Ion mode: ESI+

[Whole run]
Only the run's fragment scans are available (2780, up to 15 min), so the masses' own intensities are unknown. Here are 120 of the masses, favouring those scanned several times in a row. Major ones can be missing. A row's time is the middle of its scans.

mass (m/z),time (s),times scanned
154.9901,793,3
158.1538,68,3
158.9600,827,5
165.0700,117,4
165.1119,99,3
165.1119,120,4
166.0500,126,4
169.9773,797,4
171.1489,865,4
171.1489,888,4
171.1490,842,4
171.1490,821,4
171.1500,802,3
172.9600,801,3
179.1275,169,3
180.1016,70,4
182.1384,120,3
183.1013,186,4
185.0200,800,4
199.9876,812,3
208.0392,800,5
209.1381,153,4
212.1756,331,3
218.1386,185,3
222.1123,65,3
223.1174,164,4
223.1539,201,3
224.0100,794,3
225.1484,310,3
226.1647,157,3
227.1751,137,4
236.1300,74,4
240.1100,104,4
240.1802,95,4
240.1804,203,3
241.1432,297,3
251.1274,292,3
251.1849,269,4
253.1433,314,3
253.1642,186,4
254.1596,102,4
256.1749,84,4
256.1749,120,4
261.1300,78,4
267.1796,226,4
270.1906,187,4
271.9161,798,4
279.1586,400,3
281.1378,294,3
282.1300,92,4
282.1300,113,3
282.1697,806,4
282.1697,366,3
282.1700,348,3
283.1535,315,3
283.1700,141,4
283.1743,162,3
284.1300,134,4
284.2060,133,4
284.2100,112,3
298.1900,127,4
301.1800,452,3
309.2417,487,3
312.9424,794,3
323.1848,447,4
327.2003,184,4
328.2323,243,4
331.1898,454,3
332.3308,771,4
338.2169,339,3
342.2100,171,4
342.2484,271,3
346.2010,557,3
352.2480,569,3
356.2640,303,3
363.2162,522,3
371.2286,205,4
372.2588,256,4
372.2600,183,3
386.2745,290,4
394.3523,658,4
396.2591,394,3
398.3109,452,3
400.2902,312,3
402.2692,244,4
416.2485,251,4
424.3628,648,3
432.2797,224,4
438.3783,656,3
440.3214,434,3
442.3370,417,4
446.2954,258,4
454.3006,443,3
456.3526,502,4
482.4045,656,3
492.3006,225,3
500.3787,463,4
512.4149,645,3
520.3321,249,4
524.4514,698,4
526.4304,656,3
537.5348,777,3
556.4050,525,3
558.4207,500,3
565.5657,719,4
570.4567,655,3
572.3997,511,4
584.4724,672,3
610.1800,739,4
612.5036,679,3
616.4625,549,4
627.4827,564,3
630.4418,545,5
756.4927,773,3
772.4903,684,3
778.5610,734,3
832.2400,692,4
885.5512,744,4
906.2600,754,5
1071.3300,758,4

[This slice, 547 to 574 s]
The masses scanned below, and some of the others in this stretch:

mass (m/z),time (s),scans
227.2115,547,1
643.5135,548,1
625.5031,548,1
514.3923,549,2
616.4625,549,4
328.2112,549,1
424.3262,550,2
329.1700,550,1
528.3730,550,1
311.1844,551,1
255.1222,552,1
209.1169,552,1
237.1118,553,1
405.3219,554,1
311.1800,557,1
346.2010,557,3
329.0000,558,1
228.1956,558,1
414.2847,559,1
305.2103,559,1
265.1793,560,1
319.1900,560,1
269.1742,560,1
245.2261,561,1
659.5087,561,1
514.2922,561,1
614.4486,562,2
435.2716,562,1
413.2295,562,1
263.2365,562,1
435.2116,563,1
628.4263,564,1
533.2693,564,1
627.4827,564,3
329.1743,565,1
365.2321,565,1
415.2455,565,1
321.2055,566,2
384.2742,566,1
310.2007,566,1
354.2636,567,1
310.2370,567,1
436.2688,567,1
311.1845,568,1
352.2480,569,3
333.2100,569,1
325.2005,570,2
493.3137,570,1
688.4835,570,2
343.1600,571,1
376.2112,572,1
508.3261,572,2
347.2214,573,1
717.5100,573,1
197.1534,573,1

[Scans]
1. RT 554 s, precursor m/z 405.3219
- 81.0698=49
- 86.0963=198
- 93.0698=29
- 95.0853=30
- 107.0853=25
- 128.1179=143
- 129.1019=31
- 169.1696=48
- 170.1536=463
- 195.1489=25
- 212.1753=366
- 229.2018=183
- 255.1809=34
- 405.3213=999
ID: C23H41N4O2+; most likely C23H40N4O2 as [M+H]+. No structure assigned.
Annotated peaks: 81.0698: C6H9+ | 86.0963: C5H12N+ | 93.0698: C7H9+ | 95.0853: C7H11+ | 107.0853: C8H11+ | 128.1179: C6H14N3+ | 129.1019: C6H13N2O+ | 169.1696: C10H21N2+ | 170.1536: C10H20NO+ | 195.1489: C11H19N2O+ | 212.1753: C11H22N3O+ | 229.2018: C11H25N4O+ | 255.1809: C12H23N4O2+ | 405.3213: C23H41N4O2+ (precursor)

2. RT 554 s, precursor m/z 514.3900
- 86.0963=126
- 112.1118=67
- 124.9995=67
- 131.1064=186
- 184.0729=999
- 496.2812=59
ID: Ranked ion formulas (unconfirmed): C32H52NO4+, score 0.16. By mass alone: 131.1064 C7H15O2+, 112.1118 C7H14N+, 86.0963 C5H12N+.

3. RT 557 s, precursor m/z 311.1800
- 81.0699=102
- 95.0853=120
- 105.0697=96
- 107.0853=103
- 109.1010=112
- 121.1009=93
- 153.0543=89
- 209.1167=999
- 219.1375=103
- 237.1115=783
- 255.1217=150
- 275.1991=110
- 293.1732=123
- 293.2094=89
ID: By mass alone: 109.1010 C8H13+, 107.0853 C8H11+, 105.0697 C8H9+, 95.0853 C7H11+, 81.0699 C6H9+.

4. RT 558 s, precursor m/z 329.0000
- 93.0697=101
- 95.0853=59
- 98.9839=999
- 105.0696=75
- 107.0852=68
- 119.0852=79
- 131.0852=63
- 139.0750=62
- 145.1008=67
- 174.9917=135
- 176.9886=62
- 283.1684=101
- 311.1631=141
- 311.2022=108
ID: By mass alone: 119.0852 C9H11+, 107.0852 C8H11+, 105.0696 C8H9+, 95.0853 C7H11+, 93.0697 C7H9+.

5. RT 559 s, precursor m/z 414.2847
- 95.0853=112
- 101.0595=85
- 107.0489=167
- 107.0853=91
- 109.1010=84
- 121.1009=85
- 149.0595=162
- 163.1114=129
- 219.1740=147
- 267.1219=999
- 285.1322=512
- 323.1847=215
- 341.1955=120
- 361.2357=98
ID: The ion is C22H40NO6+.
Annotated peaks: 95.0853: C7H11+ | 101.0595: C5H9O2+ | 107.0489: C7H7O+ | 107.0853: C8H11+ | 109.1010: C8H13+ | 149.0595: C9H9O2+ | 163.1114: C11H15O+ | 219.1740: C15H23O+ | 285.1322: C14H21O6+ | 341.1955: C18H29O6+ (C4H11N lost) | 361.2357: C22H33O4+ (2 H2O + NH3 lost)

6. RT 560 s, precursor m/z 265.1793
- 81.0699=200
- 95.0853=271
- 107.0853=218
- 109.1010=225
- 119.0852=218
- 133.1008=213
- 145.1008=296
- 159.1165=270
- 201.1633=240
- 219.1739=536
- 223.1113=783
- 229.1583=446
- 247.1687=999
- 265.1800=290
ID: C16H25O3+; most likely C16H24O3 as [M+H]+. No structure assigned.
Annotated peaks: 81.0699: C6H9+ | 95.0853: C7H11+ | 107.0853: C8H11+ | 109.1010: C8H13+ | 119.0852: C9H11+ | 201.1633: C15H21+ (CH2O2 + H2O lost) | 219.1739: C15H23O+ (CH2O2 lost) | 229.1583: C16H21O+ (2 H2O lost) | 247.1687: C16H23O2+ (H2O lost) | 265.1800: C16H25O3+ (precursor)

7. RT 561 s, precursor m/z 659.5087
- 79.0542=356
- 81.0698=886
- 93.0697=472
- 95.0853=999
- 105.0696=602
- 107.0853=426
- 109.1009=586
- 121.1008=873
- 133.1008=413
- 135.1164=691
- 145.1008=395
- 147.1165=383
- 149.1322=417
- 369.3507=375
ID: Ion formula probably C37H71O9+. This ion alone may not settle the call.
Annotated peaks: 79.0542: C6H7+ | 81.0698: C6H9+ | 93.0697: C7H9+ | 95.0853: C7H11+ | 105.0696: C8H9+ | 107.0853: C8H11+ | 109.1009: C8H13+ | 135.1164: C10H15+ | 149.1322: C11H17+

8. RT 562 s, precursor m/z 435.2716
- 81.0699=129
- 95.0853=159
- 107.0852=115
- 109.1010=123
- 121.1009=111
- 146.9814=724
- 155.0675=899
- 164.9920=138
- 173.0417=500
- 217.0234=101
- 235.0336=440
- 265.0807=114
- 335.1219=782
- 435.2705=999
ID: By mass alone: 109.1010 C8H13+, 107.0852 C8H11+, 95.0853 C7H11+, 81.0699 C6H9+.

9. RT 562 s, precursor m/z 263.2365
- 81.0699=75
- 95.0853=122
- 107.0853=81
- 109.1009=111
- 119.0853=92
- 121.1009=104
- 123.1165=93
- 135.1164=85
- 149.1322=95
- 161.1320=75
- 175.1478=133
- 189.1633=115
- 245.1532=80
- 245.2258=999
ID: The ion is C18H31O+.
Annotated peaks: 81.0699: C6H9+ | 95.0853: C7H11+ | 107.0853: C8H11+ | 109.1009: C8H13+ | 119.0853: C9H11+ | 123.1165: C9H15+ | 135.1164: C10H15+ | 149.1322: C11H17+ | 161.1320: C12H17+ | 175.1478: C13H19+ (C5H12O lost) | 189.1633: C14H21+ (C4H10O lost) | 245.2258: C18H29+ (H2O lost)

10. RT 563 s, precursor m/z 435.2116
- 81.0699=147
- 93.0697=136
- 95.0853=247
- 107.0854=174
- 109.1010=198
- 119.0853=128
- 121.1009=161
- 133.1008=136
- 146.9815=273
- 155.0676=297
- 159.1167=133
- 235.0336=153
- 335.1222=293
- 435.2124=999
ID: Tentatively bis(2-butoxyethyl) 2-(4-oxobutoxy)ethyl phosphate, CCCCOCCOP(=O)(OCCOCCCC)OCCOCCCC=O or a related isomer (C18H37O8P, [M+Na]+). Likely class: Organic phosphoric acids and derivatives. This scan alone may not settle the call.
Annotated peaks: 81.0699: C6H9+ | 93.0697: C7H9+ | 95.0853: C7H11+ | 107.0854: C8H11+ | 109.1010: C8H13+ | 119.0853: C9H11+ | 146.9815: C2H5NaO4P+ | 155.0676: C6H12NaO3+ | 235.0336: C6H13NaO6P+ | 335.1222: C12H25NaO7P+ | 435.2124: C18H37NaO8P+ (precursor)
Chance of each structure for C18H37O8P [M+Na]+: bis(2-butoxyethyl) 2-(4-oxobutoxy)ethyl phosphate, CCCCOCCOP(=O)(OCCOCCCC)OCCOCCCC=O: 35% | something else: 65%

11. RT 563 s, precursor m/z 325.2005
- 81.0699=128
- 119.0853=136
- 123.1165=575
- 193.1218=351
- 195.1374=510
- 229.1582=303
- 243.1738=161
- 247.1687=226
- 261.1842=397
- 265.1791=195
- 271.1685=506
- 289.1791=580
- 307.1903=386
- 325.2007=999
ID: The ion is C18H29O5+.
Annotated peaks: 81.0699: C6H9+ | 119.0853: C9H11+ | 123.1165: C9H15+ | 193.1218: C12H17O2+ | 195.1374: C12H19O2+ | 229.1582: C16H21O+ | 243.1738: C17H23O+ | 247.1687: C16H23O2+ (C2H6O3 lost) | 261.1842: C17H25O2+ (CH2O2 + H2O lost) | 265.1791: C16H25O3+ (C2H4O2 lost) | 271.1685: C18H23O2+ (3 H2O lost) | 289.1791: C18H25O3+ (2 H2O lost) | 307.1903: C18H27O4+ (H2O lost) | 325.2007: C18H29O5+ (precursor)

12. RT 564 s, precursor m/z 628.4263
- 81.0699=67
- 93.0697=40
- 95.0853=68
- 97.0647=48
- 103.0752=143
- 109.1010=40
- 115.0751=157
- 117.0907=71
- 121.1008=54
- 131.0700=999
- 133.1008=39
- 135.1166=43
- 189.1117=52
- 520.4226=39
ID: C30H62NO12+; most likely C30H58O12 as [M+NH4]+. No structure assigned.
Annotated peaks: 81.0699: C6H9+ | 93.0697: C7H9+ | 95.0853: C7H11+ | 97.0647: C6H9O+ | 103.0752: C5H11O2+ | 115.0751: C6H11O2+ | 117.0907: C6H13O2+ | 131.0700: C6H11O3+ | 135.1166: C10H15+ | 189.1117: C9H17O4+

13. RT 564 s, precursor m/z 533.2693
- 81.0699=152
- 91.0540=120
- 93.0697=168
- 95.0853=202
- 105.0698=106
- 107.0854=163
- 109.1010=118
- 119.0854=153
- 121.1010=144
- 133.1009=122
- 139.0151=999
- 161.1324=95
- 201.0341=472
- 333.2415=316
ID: Ranked ion formulas (unconfirmed): C26H46O7PS+, score 0.11. By mass alone: 161.1324 C12H17+, 119.0854 C9H11+, 109.1010 C8H13+, 107.0854 C8H11+, 105.0698 C8H9+, 95.0853 C7H11+, 93.0697 C7H9+, 91.0540 C7H7+, 81.0699 C6H9+.

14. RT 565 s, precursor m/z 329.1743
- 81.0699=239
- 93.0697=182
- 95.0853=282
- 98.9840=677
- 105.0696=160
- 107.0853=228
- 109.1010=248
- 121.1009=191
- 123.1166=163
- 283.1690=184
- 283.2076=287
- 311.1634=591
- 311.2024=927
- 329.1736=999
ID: The ion is C20H25O4+.
Annotated peaks: 81.0699: C6H9+ | 93.0697: C7H9+ | 95.0853: C7H11+ | 105.0696: C8H9+ | 107.0853: C8H11+ | 109.1010: C8H13+ | 123.1166: C9H15+ | 283.1690: C19H23O2+ (CH2O2 lost) | 311.1634: C20H23O3+ (H2O lost) | 329.1736: C20H25O4+ (precursor)

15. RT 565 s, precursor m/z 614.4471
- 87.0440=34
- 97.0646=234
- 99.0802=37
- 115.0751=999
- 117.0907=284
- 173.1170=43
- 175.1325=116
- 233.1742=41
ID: C30H64NO11+; most likely C30H60O11 as [M+NH4]+. No structure assigned. Likely class: Organooxygen compounds.
Annotated peaks: 97.0646: C6H9O+ | 115.0751: C6H11O2+ | 117.0907: C6H13O2+ | 173.1170: C9H17O3+ | 175.1325: C9H19O3+ | 233.1742: C12H25O4+
Chance of each structure for C30H60O11 [M+NH4]+: CC(O)COC(C)COC(C)COC(C)COC(C)COC(C)COC(C)COC(C)COC(C)COCC1CO1 (in silico): 14% | CC(CO)OCC(C)OCC(C)OCC(C)OCC(C)OCC(C)OCC(C)OCC(C)OCC(C)OCC1CO1 (in silico): 3% | something else: 83%

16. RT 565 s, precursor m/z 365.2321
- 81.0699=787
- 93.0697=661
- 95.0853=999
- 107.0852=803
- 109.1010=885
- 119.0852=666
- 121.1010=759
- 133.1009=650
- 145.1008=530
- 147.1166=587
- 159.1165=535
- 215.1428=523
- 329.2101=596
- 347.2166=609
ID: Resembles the [M+H-H2O]+ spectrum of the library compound (CC1CCC2(CO)C(C(=O)O)=CCCC2C1(C)CCC(CO)CCO, m/z 337.2373); the precursor differs by +CO. Ion formula C21H33O5+. The link is tentative.
Annotated peaks: 81.0699: C6H9+ | 93.0697: C7H9+ | 95.0853: C7H11+ | 107.0852: C8H11+ | 109.1010: C8H13+ | 119.0852: C9H11+ | 215.1428: C15H19O+ | 329.2101: C21H29O3+ (2 H2O lost)

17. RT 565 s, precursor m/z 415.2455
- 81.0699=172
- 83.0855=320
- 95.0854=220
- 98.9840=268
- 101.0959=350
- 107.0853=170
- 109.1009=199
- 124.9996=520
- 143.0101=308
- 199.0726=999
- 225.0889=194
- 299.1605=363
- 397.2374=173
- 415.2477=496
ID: Likely bis(2-butoxyethyl) 2-(3-hydroxybutoxy)ethyl phosphate, CCCCOCCOP(=O)(OCCOCCCC)OCCOCCC(C)O or a close isomer (C18H39O8P, [M+H]+). Likely class: Organic phosphoric acids and derivatives.
Annotated peaks: 81.0699: C6H9+ | 83.0855: C6H11+ | 95.0854: C7H11+ | 98.9840: H4O4P+ | 101.0959: C6H13O+ | 107.0853: C8H11+ | 109.1009: C8H13+ | 124.9996: C2H6O4P+ | 143.0101: C2H8O5P+ | 199.0726: C6H16O5P+ | 225.0889: C8H18O5P+ | 299.1605: C12H28O6P+ | 415.2477: C18H40O8P+ (precursor)

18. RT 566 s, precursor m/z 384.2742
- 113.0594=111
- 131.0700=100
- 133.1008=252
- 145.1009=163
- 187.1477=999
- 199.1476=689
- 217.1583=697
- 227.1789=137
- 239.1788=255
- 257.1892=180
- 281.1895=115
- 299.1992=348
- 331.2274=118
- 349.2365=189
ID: C21H38NO5+; most likely C21H34O5 as [M+NH4]+. No structure assigned.
Annotated peaks: 113.0594: C6H9O2+ | 131.0700: C6H11O3+ | 187.1477: C14H19+ | 199.1476: C15H19+ | 239.1788: C18H23+ | 257.1892: C18H25O+ | 281.1895: C20H25O+ | 299.1992: C20H27O2+ | 349.2365: C21H33O4+ (H2O + NH3 lost)

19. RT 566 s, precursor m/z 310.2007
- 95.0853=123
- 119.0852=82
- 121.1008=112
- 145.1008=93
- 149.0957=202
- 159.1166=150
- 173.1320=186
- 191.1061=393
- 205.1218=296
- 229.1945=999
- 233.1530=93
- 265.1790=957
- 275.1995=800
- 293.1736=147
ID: C17H28NO4+; most likely C17H24O4 as [M+NH4]+. No structure assigned.
Annotated peaks: 95.0853: C7H11+ | 119.0852: C9H11+ | 149.0957: C10H13O+ | 173.1320: C13H17+ | 191.1061: C12H15O2+ | 205.1218: C13H17O2+ | 233.1530: C15H21O2+ (C2H7NO2 lost) | 265.1790: C16H25O3+ (CH3NO lost) | 293.1736: C17H25O4+ (NH3 lost)
Chance of each structure for C17H24O4 [M+NH4]+: COC(=O)C1(C)CCCC2(C)C3=C(CCC12)COC(=O)C3: 17% | something else: 83%

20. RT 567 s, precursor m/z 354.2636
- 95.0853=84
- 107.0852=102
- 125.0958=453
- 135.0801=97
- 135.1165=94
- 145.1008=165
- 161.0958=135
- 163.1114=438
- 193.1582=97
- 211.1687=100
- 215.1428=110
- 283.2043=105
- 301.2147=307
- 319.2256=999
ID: The ion is C20H36NO4+.
Annotated peaks: 95.0853: C7H11+ | 107.0852: C8H11+ | 125.0958: C8H13O+ | 135.0801: C9H11O+ | 135.1165: C10H15+ | 161.0958: C11H13O+ | 163.1114: C11H15O+ | 193.1582: C13H21O+ | 211.1687: C13H23O2+ | 283.2043: C20H27O+ | 301.2147: C20H29O2+ (2 H2O + NH3 lost) | 319.2256: C20H31O3+ (H2O + NH3 lost)

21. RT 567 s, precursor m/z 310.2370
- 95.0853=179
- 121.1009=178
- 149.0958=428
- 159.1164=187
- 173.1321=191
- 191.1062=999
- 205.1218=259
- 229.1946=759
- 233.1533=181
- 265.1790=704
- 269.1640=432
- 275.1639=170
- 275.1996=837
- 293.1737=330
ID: C18H32NO3+; most likely C18H28O3 as [M+NH4]+. No structure assigned.
Annotated peaks: 95.0853: C7H11+ | 149.0958: C10H13O+ | 229.1946: C17H25+ | 233.1533: C15H21O2+ | 265.1790: C16H25O3+ (C2H7N lost) | 275.1996: C18H27O2+ (H2O + NH3 lost)

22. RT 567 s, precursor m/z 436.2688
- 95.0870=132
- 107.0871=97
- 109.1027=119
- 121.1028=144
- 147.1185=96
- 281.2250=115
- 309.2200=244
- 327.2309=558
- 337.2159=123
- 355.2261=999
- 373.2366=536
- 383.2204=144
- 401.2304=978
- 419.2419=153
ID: Tentatively CC(C)C1=CC23CCC4C(C)(C(=O)O)CCCC4(C)C2CC1C(C(=O)O)C3C(=O)O or a related isomer (C24H34O6, [M+NH4]+).
Annotated peaks: 281.2250: C21H29+ | 309.2200: C22H29O+ | 327.2309: C22H31O2+ | 337.2159: C23H29O2+ | 355.2261: C23H31O3+ | 373.2366: C23H33O4+ (CH5NO2 lost) | 383.2204: C24H31O4+ (2 H2O + NH3 lost) | 401.2304: C24H33O5+ (H2O + NH3 lost) | 419.2419: C24H35O6+ (NH3 lost)
Chance of each structure for C24H34O6 [M+NH4]+: CC(C)C1=CC23CCC4C(C)(C(=O)O)CCCC4(C)C2CC1C(C(=O)O)C3C(=O)O: 36% | CC(C)C1=CC23CCC4C(C)(C(=O)O)CCCC4(C)C2CC1C(OC=O)C3C(=O)O: 6% | CC(C)C12C=C3C(CC4C(C)(C(=O)O)CCCC4(C)C3CC1)C(C(=O)O)C2C(=O)O: 4% | something else: 54%

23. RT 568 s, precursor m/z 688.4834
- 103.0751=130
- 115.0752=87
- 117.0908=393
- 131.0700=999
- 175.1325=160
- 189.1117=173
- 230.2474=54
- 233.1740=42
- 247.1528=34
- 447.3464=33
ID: C33H70NO13+; most likely C33H66O13 as [M+NH4]+. No structure assigned.
Annotated peaks: 103.0751: C5H11O2+ | 115.0752: C6H11O2+ | 117.0908: C6H13O2+ | 131.0700: C6H11O3+ | 175.1325: C9H19O3+ | 189.1117: C9H17O4+ | 230.2474: C14H32NO+ | 233.1740: C12H25O4+
Chance of each structure for C33H66O13 [M+NH4]+: CC(O)COC(C)COC(C)COC(C)COC(C)COC(C)COC(C)COC(C)COC(C)COC(C)COC(C)C(=O)O (in silico): 12% | CC(O)COC(C)COC(C)COC(C)COC(C)COC(C)COC(C)COC(C)COC(C)COC(C)COCCC(=O)O: 6% | something else: 82%

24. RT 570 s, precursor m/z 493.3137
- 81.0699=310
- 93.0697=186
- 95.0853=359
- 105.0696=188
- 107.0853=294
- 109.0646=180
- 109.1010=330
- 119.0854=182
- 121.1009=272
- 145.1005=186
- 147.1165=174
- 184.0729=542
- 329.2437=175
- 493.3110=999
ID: By mass alone: 119.0854 C9H11+, 109.1010 C8H13+, 109.0646 C7H9O+, 107.0853 C8H11+, 105.0696 C8H9+, 95.0853 C7H11+, 93.0697 C7H9+, 81.0699 C6H9+.

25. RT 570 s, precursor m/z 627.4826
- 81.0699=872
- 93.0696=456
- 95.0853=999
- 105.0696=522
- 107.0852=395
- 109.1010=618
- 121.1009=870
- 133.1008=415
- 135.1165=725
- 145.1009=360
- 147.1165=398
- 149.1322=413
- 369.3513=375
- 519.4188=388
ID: C36H67O8+; most likely C36H66O8 as [M+H]+. No structure assigned.
Annotated peaks: 81.0699: C6H9+ | 93.0696: C7H9+ | 95.0853: C7H11+ | 105.0696: C8H9+ | 107.0852: C8H11+ | 109.1010: C8H13+ | 135.1165: C10H15+ | 149.1322: C11H17+

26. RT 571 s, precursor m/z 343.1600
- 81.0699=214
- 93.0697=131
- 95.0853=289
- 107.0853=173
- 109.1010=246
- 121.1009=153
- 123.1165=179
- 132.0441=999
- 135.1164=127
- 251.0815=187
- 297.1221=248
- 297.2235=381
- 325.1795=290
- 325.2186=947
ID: By mass alone: 135.1164 C10H15+, 123.1165 C9H15+, 109.1010 C8H13+, 107.0853 C8H11+, 95.0853 C7H11+, 93.0697 C7H9+, 81.0699 C6H9+.

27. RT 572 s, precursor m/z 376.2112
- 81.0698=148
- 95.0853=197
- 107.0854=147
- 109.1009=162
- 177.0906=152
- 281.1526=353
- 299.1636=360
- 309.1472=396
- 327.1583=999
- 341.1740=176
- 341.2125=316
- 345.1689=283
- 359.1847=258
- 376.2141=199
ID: C21H30NO5+; most likely C21H26O5 as [M+NH4]+. No structure assigned.
Annotated peaks: 81.0698: C6H9+ | 95.0853: C7H11+ | 107.0854: C8H11+ | 109.1009: C8H13+ | 177.0906: C11H13O2+ | 281.1526: C19H21O2+ | 299.1636: C19H23O3+ (C2H7NO2 lost) | 309.1472: C20H21O3+ | 327.1583: C20H23O4+ | 341.1740: C21H25O4+ (H2O + NH3 lost) | 345.1689: C20H25O5+ (CH5N lost) | 359.1847: C21H27O5+ (NH3 lost) | 376.2141: C21H30NO5+ (precursor)

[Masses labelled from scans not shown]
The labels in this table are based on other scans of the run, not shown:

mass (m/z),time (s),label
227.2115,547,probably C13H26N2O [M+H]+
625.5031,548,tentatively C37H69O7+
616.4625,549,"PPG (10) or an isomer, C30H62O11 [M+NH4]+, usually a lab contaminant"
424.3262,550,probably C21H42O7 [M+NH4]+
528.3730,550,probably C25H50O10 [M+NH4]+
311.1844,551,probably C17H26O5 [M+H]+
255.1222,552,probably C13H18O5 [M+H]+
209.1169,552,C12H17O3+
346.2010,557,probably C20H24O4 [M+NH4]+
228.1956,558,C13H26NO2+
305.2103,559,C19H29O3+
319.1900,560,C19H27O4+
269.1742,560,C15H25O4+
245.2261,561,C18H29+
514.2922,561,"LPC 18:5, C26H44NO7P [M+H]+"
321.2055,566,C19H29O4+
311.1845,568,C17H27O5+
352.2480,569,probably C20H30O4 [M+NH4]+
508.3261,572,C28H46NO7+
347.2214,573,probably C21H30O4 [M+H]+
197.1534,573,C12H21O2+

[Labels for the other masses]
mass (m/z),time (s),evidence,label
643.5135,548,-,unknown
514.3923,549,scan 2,unknown
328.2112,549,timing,probably [M+NH4]+ of the molecule that gives 311.1844 (C17H26O5)
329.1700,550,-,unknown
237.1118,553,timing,probably [M+H-H2O]+ of the molecule that gives 255.1222 (C13H18O5)
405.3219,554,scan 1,probably C23H40N4O2 [M+H]+
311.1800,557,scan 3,unknown
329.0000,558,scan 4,unknown
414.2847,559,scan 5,C22H40NO6+
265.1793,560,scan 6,probably C16H24O3 [M+H]+
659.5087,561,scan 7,tentatively C37H71O9+
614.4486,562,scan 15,probably C30H60O11 [M+NH4]+
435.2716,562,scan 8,unknown
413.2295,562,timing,"probably [M+H]+ of the molecule that gives 435.2116 (C18H37O8P), usually a lab contaminant"
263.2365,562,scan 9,C18H31O+
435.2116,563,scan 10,"tentatively bis(2-butoxyethyl) 2-(4-oxobutoxy)ethyl phosphate or an isomer, C18H37O8P [M+Na]+, usually a lab contaminant"
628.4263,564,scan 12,probably C30H58O12 [M+NH4]+
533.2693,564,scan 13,unknown
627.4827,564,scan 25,probably C36H66O8 [M+H]+
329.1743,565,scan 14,C20H25O4+
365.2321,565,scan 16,C21H33O5+
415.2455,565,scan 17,"likely bis(2-butoxyethyl) 2-(3-hydroxybutoxy)ethyl phosphate or an isomer, C18H39O8P [M+H]+, usually a lab contaminant"
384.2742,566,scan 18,probably C21H34O5 [M+NH4]+
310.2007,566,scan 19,probably C17H24O4 [M+NH4]+
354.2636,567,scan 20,C20H36NO4+
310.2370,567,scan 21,probably C18H28O3 [M+NH4]+
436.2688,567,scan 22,"tentatively CC(C)C1=CC23CCC4C(C)(C(=O)O)CCCC4(C)C2CC1C(C(=O)O)C3C(=O)O or an isomer, C24H34O6 [M+NH4]+"
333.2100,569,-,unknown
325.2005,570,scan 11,C18H29O5+
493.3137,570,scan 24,unknown
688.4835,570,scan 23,probably C33H66O13 [M+NH4]+
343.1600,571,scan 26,unknown
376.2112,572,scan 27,probably C21H26O5 [M+NH4]+
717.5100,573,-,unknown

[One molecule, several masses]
- At 551 s, 2 masses probably come from one molecule, C17H26O5: 311.1844 [M+H]+ and 328.2112 [M+NH4]+.
- At 552 s, 2 masses probably come from one molecule, C13H18O5: 255.1222 [M+H]+ and 237.1118 [M+H-H2O]+.
- At 563 s, 2 masses probably come from one molecule, tentatively bis(2-butoxyethyl) 2-(4-oxobutoxy)ethyl phosphate or an isomer (C18H37O8P), usually a lab contaminant: 435.2116 [M+Na]+ and 413.2295 [M+H]+.